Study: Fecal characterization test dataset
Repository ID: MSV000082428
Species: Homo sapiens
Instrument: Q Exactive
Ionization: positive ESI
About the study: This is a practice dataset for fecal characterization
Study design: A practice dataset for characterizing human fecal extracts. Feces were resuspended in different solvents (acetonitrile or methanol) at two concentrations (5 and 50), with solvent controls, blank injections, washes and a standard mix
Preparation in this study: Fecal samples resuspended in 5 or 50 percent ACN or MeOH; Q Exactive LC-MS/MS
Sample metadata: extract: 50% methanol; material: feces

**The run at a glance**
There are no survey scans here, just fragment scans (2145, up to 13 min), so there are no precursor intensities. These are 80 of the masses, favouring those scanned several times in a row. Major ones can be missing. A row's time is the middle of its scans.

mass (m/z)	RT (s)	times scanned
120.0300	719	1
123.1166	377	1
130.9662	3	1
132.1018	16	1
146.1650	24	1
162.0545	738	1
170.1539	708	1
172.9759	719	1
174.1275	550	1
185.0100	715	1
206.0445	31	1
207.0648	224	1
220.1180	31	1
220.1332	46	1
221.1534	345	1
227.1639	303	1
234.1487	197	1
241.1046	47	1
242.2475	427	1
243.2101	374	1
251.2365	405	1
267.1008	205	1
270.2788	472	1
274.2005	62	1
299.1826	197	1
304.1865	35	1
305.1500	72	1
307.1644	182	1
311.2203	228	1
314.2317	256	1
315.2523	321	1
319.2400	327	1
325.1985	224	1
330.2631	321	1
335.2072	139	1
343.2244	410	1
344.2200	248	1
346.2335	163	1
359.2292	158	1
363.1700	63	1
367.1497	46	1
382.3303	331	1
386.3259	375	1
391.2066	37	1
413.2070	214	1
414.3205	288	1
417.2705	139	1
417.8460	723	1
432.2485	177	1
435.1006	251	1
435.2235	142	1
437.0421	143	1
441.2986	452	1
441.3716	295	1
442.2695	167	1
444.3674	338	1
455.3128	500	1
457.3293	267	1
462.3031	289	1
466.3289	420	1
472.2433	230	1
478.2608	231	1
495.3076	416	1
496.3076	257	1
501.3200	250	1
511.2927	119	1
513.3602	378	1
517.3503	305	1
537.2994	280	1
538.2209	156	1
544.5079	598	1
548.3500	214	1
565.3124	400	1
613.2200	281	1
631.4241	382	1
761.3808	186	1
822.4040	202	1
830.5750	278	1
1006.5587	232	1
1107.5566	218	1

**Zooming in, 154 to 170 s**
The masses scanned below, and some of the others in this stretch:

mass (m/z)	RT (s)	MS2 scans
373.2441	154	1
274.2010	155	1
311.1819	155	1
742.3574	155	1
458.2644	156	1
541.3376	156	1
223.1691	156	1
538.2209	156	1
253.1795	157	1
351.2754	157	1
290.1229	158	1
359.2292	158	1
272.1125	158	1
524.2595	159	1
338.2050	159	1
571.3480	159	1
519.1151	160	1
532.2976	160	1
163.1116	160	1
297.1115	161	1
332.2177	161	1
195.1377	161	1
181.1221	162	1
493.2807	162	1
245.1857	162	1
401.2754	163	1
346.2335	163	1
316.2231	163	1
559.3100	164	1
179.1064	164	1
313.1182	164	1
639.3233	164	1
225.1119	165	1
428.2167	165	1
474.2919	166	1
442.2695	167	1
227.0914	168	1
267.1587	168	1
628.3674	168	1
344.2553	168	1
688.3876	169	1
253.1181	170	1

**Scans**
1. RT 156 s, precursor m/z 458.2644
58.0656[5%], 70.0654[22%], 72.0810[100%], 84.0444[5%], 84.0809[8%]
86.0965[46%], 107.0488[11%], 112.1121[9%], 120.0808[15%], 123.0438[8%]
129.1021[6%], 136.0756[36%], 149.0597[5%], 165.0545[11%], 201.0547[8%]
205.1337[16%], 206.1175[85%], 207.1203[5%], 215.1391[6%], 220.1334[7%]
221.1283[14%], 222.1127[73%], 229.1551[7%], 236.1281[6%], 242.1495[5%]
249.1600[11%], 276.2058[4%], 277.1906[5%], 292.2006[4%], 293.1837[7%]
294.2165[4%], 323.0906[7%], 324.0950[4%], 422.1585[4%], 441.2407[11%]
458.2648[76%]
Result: The ion is C25H36N3O5+. Class: Phenols.
Assigned peaks:
  m/z 58.0656 C3H8N+
  m/z 70.0654 C4H8N+
  m/z 72.0810 C4H10N+
  m/z 84.0444 C4H6NO+
  m/z 84.0809 C5H10N+
  m/z 86.0965 C5H12N+
  m/z 107.0488 C7H7O+
  m/z 112.1121 C7H14N+
  m/z 120.0808 C8H10N+
  m/z 123.0438 C7H7O2+
  m/z 129.1021 C6H13N2O+
  m/z 136.0756 C8H10NO+
  m/z 149.0597 C9H9O2+
  m/z 165.0545 C9H9O3+
  m/z 201.0547 C12H9O3+
  m/z 205.1337 C12H17N2O+
  m/z 206.1175 C12H16NO2+
  m/z 215.1391 C10H19N2O3+
  m/z 220.1334 C13H18NO2+
  m/z 221.1283 C12H17N2O2+
  m/z 222.1127 C12H16NO3+
  m/z 229.1551 C11H21N2O3+
  m/z 236.1281 C13H18NO3+
  m/z 242.1495 C11H20N3O3+
  m/z 249.1600 C14H21N2O2+
  m/z 277.1906 C16H25N2O2+
  m/z 294.2165 C16H28N3O2+
  m/z 458.2648 precursor

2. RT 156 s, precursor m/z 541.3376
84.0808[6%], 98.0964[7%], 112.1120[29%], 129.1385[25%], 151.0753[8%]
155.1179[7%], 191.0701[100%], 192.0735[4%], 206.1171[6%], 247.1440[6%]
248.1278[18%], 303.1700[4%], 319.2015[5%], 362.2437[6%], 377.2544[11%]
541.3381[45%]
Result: Likely formula C30H44N4O5 ([M+H]+, ion C30H45N4O5+).
Assigned peaks:
  m/z 84.0808 C5H10N+
  m/z 98.0964 C6H12N+
  m/z 112.1120 C7H14N+
  m/z 129.1385 C7H17N2+
  m/z 151.0753 C9H11O2+
  m/z 155.1179 C8H15N2O+
  m/z 191.0701 C11H11O3+
  m/z 206.1171 C12H16NO2+
  m/z 247.1440 C14H19N2O2+
  m/z 248.1278 C14H18NO3+
  m/z 303.1700 C17H23N2O3+
  m/z 319.2015 C18H27N2O3+
  m/z 362.2437 C20H32N3O3+
  m/z 377.2544 C20H33N4O3+
  m/z 541.3381 precursor

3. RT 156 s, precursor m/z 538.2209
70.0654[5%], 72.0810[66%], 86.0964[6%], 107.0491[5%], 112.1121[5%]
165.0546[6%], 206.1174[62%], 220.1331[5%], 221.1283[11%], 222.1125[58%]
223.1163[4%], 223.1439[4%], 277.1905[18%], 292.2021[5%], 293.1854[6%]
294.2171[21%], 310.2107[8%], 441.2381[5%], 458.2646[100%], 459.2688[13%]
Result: Likely formula C25H35N3O8S ([M+H]+, ion C25H36N3O8S+).
Assigned peaks:
  m/z 70.0654 C4H8N+
  m/z 72.0810 C4H10N+
  m/z 86.0964 C5H12N+
  m/z 107.0491 C7H7O+
  m/z 112.1121 C7H14N+
  m/z 165.0546 C9H9O3+
  m/z 206.1174 C12H16NO2+
  m/z 220.1331 C13H18NO2+
  m/z 221.1283 C12H17N2O2+
  m/z 222.1125 C12H16NO3+
  m/z 223.1439 C12H19N2O2+
  m/z 277.1905 C16H25N2O2+
  m/z 292.2021 C16H26N3O2+
  m/z 293.1854 C16H25N2O3+
  m/z 294.2171 C16H28N3O2+
  m/z 441.2381 C25H33N2O5+ (H3NO3S lost)
  m/z 458.2646 C25H36N3O5+ (SO3 lost)

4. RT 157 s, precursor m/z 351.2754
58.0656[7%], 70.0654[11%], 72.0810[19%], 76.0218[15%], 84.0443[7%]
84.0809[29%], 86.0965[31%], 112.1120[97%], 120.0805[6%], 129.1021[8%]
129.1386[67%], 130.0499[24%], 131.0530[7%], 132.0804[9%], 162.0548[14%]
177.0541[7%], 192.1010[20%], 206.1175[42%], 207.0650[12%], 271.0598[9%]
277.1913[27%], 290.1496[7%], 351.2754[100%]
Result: Likely formula C19H34N4O2 ([M+H]+, ion C19H35N4O2+).
Assigned peaks:
  m/z 58.0656 C3H8N+
  m/z 70.0654 C4H8N+
  m/z 72.0810 C4H10N+
  m/z 84.0443 C4H6NO+
  m/z 84.0809 C5H10N+
  m/z 86.0965 C5H12N+
  m/z 112.1120 C7H14N+
  m/z 120.0805 C8H10N+
  m/z 129.1021 C6H13N2O+
  m/z 129.1386 C7H17N2+
  m/z 132.0804 C9H10N+
  m/z 162.0548 C9H8NO2+
  m/z 192.1010 C11H14NO2+
  m/z 206.1175 C12H16NO2+
  m/z 277.1913 C16H25N2O2+ (C3H10N2 lost)
  m/z 351.2754 precursor
Candidates for C19H34N4O2 [M+H]+, with the chance of each:
  NCCCNCCCCNCCCNC(=O)CCc1ccc(O)cc1, p=0.45
  NCCCNCCCCNCCCNC(=O)CCc1ccccc1O, p=0.06
  NCCCNCCCCNCCCNC(=O)CCc1cccc(O)c1, p=0.05
  not listed, p=0.44

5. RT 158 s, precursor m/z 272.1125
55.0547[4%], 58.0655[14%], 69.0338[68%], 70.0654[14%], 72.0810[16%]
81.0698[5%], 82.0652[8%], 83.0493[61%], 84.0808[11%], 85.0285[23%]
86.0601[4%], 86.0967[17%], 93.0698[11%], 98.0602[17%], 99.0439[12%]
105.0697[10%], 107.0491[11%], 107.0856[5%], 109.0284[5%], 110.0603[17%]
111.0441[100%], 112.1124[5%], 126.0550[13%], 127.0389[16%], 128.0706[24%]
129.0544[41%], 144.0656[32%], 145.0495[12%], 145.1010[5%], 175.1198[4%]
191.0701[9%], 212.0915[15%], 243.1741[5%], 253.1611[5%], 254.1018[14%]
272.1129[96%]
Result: The ion is C12H18NO6+.
Assigned peaks:
  m/z 55.0547 C4H7+
  m/z 58.0655 C3H8N+
  m/z 69.0338 C4H5O+
  m/z 70.0654 C4H8N+
  m/z 72.0810 C4H10N+
  m/z 81.0698 C6H9+
  m/z 82.0652 C5H8N+
  m/z 83.0493 C5H7O+
  m/z 84.0808 C5H10N+
  m/z 85.0285 C4H5O2+
  m/z 86.0601 C4H8NO+
  m/z 86.0967 C5H12N+
  m/z 93.0698 C7H9+
  m/z 98.0602 C5H8NO+
  m/z 99.0439 C5H7O2+
  m/z 105.0697 C8H9+
  m/z 107.0491 C7H7O+
  m/z 107.0856 C8H11+
  m/z 109.0284 C6H5O2+
  m/z 110.0603 C6H8NO+
  m/z 111.0441 C6H7O2+
  m/z 112.1124 C7H14N+
  m/z 126.0550 C6H8NO2+
  m/z 127.0389 C6H7O3+
  m/z 128.0706 C6H10NO2+
  m/z 129.0544 C6H9O3+
  m/z 144.0656 C6H10NO3+
  m/z 145.0495 C6H9O4+
  m/z 145.1010 C11H13+
  m/z 191.0701 C11H11O3+
  m/z 212.0915 C10H14NO4+ (C2H4O2 lost)
  m/z 254.1018 C12H16NO5+ (H2O lost)
  m/z 272.1129 precursor

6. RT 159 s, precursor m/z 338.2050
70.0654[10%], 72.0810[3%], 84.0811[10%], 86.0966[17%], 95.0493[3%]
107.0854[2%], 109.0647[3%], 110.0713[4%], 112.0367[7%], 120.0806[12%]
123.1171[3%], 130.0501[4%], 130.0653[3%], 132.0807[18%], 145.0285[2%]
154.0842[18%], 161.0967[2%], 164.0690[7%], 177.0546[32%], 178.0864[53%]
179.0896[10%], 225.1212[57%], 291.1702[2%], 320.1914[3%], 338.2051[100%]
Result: Ion formula probably C15H29N3NaO4+. This spectrum alone may not be enough to confirm it.
Assigned peaks:
  m/z 70.0654 C4H8N+
  m/z 72.0810 C4H10N+
  m/z 84.0811 C5H10N+
  m/z 86.0966 C5H12N+
  m/z 95.0493 C6H7O+
  m/z 107.0854 C8H11+
  m/z 109.0647 C7H9O+
  m/z 110.0713 C5H8N3+
  m/z 112.0367 C3H7NNaO2+
  m/z 120.0806 C8H10N+
  m/z 123.1171 C9H15+
  m/z 130.0501 C5H8NO3+
  m/z 130.0653 C9H8N+
  m/z 132.0807 C9H10N+
  m/z 145.0285 C9H5O2+
  m/z 154.0842 C6H13NNaO2+
  m/z 161.0967 C11H13O+
  m/z 164.0690 C7H11NNaO2+
  m/z 177.0546 C10H9O3+
  m/z 178.0864 C10H12NO2+
  m/z 225.1212 C9H18N2NaO3+
  m/z 338.2051 precursor

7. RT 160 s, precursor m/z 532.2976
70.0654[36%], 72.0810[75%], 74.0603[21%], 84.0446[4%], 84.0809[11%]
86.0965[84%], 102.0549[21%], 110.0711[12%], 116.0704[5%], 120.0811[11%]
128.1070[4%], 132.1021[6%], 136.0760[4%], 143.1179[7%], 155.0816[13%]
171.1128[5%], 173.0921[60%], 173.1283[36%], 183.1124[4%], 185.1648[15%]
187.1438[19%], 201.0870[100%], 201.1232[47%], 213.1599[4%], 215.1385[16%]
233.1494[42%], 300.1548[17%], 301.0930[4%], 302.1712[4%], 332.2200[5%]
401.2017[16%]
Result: Likely formula C23H41N5O9 ([M+H]+, ion C23H42N5O9+). Class: Carboxylic acids and derivatives.
Assigned peaks:
  m/z 70.0654 C4H8N+
  m/z 72.0810 C4H10N+
  m/z 74.0603 C3H8NO+
  m/z 84.0446 C4H6NO+
  m/z 84.0809 C5H10N+
  m/z 86.0965 C5H12N+
  m/z 102.0549 C4H8NO2+
  m/z 110.0711 C5H8N3+
  m/z 116.0704 C5H10NO2+
  m/z 120.0811 C8H10N+
  m/z 128.1070 C7H14NO+
  m/z 132.1021 C6H14NO2+
  m/z 136.0760 C8H10NO+
  m/z 143.1179 C7H15N2O+
  m/z 155.0816 C7H11N2O2+
  m/z 171.1128 C8H15N2O2+
  m/z 173.0921 C7H13N2O3+
  m/z 173.1283 C8H17N2O2+
  m/z 183.1124 C9H15N2O2+
  m/z 185.1648 C10H21N2O+
  m/z 187.1438 C9H19N2O2+
  m/z 201.0870 C8H13N2O4+
  m/z 201.1232 C9H17N2O3+
  m/z 213.1599 C11H21N2O2+
  m/z 215.1385 C10H19N2O3+
  m/z 233.1494 C10H21N2O4+
  m/z 300.1548 C13H22N3O5+
  m/z 302.1712 C13H24N3O5+
  m/z 401.2017 C17H29N4O7+

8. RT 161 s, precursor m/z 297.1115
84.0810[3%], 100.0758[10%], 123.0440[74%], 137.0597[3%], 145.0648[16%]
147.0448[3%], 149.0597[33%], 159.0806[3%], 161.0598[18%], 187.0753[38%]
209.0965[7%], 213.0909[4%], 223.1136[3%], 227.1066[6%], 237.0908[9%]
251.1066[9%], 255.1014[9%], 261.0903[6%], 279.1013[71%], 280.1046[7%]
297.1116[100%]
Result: The ion is C18H17O4+.
Assigned peaks:
  m/z 123.0440 C7H7O2+
  m/z 137.0597 C8H9O2+
  m/z 145.0648 C10H9O+
  m/z 147.0448 C9H7O2+
  m/z 149.0597 C9H9O2+
  m/z 159.0806 C11H11O+
  m/z 161.0598 C10H9O2+
  m/z 187.0753 C12H11O2+
  m/z 209.0965 C15H13O+ (C3H4O3 lost)
  m/z 213.0909 C14H13O2+ (C4H4O2 lost)
  m/z 227.1066 C15H15O2+ (C3H2O2 lost)
  m/z 237.0908 C16H13O2+ (C2H4O2 lost)
  m/z 251.1066 C17H15O2+ (CH2O2 lost)
  m/z 255.1014 C16H15O3+ (C2H2O lost)
  m/z 261.0903 C18H13O2+ (2 H2O lost)
  m/z 279.1013 C18H15O3+ (H2O lost)
  m/z 297.1116 precursor

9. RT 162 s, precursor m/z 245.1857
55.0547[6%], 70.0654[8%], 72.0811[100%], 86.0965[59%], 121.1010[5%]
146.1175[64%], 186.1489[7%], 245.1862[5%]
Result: The ion is C12H25N2O3+. Class: Carboxylic acids and derivatives.
Assigned peaks:
  m/z 55.0547 C4H7+
  m/z 70.0654 C4H8N+
  m/z 72.0811 C4H10N+
  m/z 86.0965 C5H12N+
  m/z 121.1010 C9H13+
  m/z 146.1175 C7H16NO2+ (C5H9NO lost)
  m/z 186.1489 C10H20NO2+ (C2H5NO lost)
  m/z 245.1862 precursor

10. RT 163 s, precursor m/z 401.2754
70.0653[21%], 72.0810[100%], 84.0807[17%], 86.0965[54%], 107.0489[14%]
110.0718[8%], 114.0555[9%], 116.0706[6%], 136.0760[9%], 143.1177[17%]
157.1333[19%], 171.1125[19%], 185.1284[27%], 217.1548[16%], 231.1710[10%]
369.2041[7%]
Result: Likely formula C19H36N4O5 ([M+H]+, ion C19H37N4O5+).
Assigned peaks:
  m/z 70.0653 C4H8N+
  m/z 72.0810 C4H10N+
  m/z 84.0807 C5H10N+
  m/z 86.0965 C5H12N+
  m/z 107.0489 C7H7O+
  m/z 110.0718 C5H8N3+
  m/z 114.0555 C5H8NO2+
  m/z 116.0706 C5H10NO2+
  m/z 136.0760 C8H10NO+
  m/z 143.1177 C7H15N2O+
  m/z 157.1333 C8H17N2O+
  m/z 171.1125 C8H15N2O2+
  m/z 185.1284 C9H17N2O2+
  m/z 217.1548 C10H21N2O3+
  m/z 231.1710 C11H23N2O3+

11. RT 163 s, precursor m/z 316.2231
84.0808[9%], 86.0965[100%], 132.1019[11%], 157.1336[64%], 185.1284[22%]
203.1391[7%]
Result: Likely formula C15H29N3O4 ([M+H]+, ion C15H30N3O4+).
Assigned peaks:
  m/z 84.0808 C5H10N+
  m/z 86.0965 C5H12N+
  m/z 132.1019 C6H14NO2+
  m/z 157.1336 C8H17N2O+
  m/z 185.1284 C9H17N2O2+
  m/z 203.1391 C9H19N2O3+
Candidates for C15H29N3O4 [M+H]+, with the chance of each:
  Ala-Ile-Ile, CCC(C)C(NC(=O)C(NC(=O)C(C)N)C(C)CC)C(=O)O, p=0.08
  Ala-Ile-Leu, CCC(C)C(NC(=O)C(C)N)C(=O)NC(CC(C)C)C(=O)O, p=0.06
  Ala-Leu-Ile, CCC(C)C(NC(=O)C(CC(C)C)NC(=O)C(C)N)C(=O)O, p=0.05
  Ala-Leu-Leu, CC(C)CC(NC(=O)C(CC(C)C)NC(=O)C(C)N)C(=O)O, p=0.03
  not listed, p=0.78

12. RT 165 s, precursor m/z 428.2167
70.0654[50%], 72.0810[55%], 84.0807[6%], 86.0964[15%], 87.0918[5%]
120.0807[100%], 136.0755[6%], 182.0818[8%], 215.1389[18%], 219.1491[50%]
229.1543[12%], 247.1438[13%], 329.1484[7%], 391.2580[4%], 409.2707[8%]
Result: [M+H]+ of C23H29N3O5; a weak lead is Val-Phe-Tyr, CC(C)C(N)C(=O)NC(Cc1ccccc1)C(=O)NC(Cc1ccc(O)cc1)C(=O)O or something close to it. Class: Polypeptides.
Assigned peaks:
  m/z 70.0654 C4H8N+
  m/z 72.0810 C4H10N+
  m/z 84.0807 C5H10N+
  m/z 86.0964 C5H12N+
  m/z 87.0918 C4H11N2+
  m/z 120.0807 C8H10N+
  m/z 136.0755 C8H10NO+
  m/z 182.0818 C9H12NO3+
  m/z 215.1389 C10H19N2O3+
  m/z 219.1491 C13H19N2O+
  m/z 229.1543 C11H21N2O3+
  m/z 247.1438 C14H19N2O2+
  m/z 329.1484 C18H21N2O4+ (C5H9NO lost)

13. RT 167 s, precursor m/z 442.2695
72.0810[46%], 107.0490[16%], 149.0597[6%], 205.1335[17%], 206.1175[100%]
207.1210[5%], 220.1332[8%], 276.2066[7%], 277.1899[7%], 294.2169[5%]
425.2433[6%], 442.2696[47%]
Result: Likely formula C25H35N3O4 ([M+H]+, ion C25H36N3O4+). Class: Phenols.
Assigned peaks:
  m/z 72.0810 C4H10N+
  m/z 107.0490 C7H7O+
  m/z 149.0597 C9H9O2+
  m/z 205.1335 C12H17N2O+
  m/z 206.1175 C12H16NO2+
  m/z 220.1332 C13H18NO2+
  m/z 276.2066 C16H26N3O+
  m/z 277.1899 C16H25N2O2+
  m/z 294.2169 C16H28N3O2+
  m/z 425.2433 C25H33N2O4+ (NH3 lost)
  m/z 442.2696 precursor
Candidates for C25H35N3O4 [M+H]+, with the chance of each:
  NCCCCN(CCCNC(=O)CCc1ccc(O)cc1)C(=O)CCc1ccc(O)cc1 (in silico), p=0.17
  O=C(CCc1ccc(O)cc1)NCCCCNCCCNC(=O)CCc1ccc(O)cc1 (in silico), p=0.03
  not listed, p=0.80

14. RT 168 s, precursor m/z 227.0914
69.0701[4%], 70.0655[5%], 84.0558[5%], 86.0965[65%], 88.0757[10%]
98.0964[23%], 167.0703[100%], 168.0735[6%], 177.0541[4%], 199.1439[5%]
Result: Losses from the precursor: C2H4O2 to 167.0703. Low-mass fragments fit 88.0757 C4H10NO+, 84.0558 C3H6N3+.

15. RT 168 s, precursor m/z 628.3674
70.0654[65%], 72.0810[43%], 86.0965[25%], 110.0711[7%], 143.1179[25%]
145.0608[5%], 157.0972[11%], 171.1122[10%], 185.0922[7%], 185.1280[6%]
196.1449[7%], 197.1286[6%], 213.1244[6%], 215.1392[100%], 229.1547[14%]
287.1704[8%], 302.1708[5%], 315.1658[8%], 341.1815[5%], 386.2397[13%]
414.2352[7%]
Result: Low-mass fragments fit 157.0972 C7H13N2O2+, 145.0608 C5H9N2O3+, 143.1179 C7H15N2O+, 110.0711 C5H8N3+, 86.0965 C5H12N+, 72.0810 C4H10N+, 70.0654 C4H8N+. Often a marker: 86.0965 (leucine or isoleucine immonium), 70.0654 (proline immonium); isomers are possible.

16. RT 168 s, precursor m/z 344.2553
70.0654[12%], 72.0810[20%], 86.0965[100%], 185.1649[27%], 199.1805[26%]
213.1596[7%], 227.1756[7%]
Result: [M+H]+ of C17H33N3O4; a weak lead is Val-Leu-Ile, CCC(C)C(NC(=O)C(CC(C)C)NC(=O)C(N)C(C)C)C(=O)O or something close to it. Class: Polypeptides.
Assigned peaks:
  m/z 70.0654 C4H8N+
  m/z 72.0810 C4H10N+
  m/z 86.0965 C5H12N+
  m/z 185.1649 C10H21N2O+
  m/z 199.1805 C11H23N2O+
  m/z 213.1596 C11H21N2O2+
  m/z 227.1756 C12H23N2O2+

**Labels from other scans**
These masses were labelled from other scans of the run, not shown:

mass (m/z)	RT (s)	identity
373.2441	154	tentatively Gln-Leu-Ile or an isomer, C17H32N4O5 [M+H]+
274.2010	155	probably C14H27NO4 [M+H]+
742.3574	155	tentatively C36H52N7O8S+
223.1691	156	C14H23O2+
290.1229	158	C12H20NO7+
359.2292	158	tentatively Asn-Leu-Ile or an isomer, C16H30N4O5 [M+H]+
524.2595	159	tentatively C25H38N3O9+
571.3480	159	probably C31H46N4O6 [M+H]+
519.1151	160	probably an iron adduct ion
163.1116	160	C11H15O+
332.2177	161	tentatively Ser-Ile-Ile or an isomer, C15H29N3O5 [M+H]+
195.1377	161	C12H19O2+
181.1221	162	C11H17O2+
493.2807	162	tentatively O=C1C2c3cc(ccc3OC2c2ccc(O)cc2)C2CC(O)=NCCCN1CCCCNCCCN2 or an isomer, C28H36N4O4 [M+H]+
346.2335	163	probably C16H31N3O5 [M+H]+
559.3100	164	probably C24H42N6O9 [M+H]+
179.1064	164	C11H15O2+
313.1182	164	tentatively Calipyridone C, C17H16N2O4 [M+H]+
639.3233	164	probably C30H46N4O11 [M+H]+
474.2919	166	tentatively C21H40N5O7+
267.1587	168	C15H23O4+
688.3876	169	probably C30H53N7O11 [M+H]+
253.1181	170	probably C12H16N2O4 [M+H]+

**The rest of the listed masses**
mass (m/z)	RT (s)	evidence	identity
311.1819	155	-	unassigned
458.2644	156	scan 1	C25H36N3O5+
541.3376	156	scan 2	probably C30H44N4O5 [M+H]+
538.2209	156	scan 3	probably C25H35N3O8S [M+H]+
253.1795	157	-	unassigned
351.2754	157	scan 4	probably C19H34N4O2 [M+H]+
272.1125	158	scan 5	C12H18NO6+
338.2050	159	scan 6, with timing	probably [M+Na]+ of the molecule that gives 316.2231 (C15H29N3O4)
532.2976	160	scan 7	probably C23H41N5O9 [M+H]+
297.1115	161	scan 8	C18H17O4+
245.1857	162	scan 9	C12H25N2O3+
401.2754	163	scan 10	probably C19H36N4O5 [M+H]+
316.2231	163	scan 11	probably C15H29N3O4 [M+H]+
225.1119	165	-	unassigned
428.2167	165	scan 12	tentatively Val-Phe-Tyr or an isomer, C23H29N3O5 [M+H]+
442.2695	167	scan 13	probably C25H35N3O4 [M+H]+
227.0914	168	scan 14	unassigned
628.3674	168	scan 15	unassigned
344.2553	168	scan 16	tentatively Val-Leu-Ile or an isomer, C17H33N3O4 [M+H]+

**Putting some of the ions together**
- At 163 s, 2 masses probably come from one molecule, C15H29N3O4: 316.2231 [M+H]+ and 338.2050 [M+Na]+.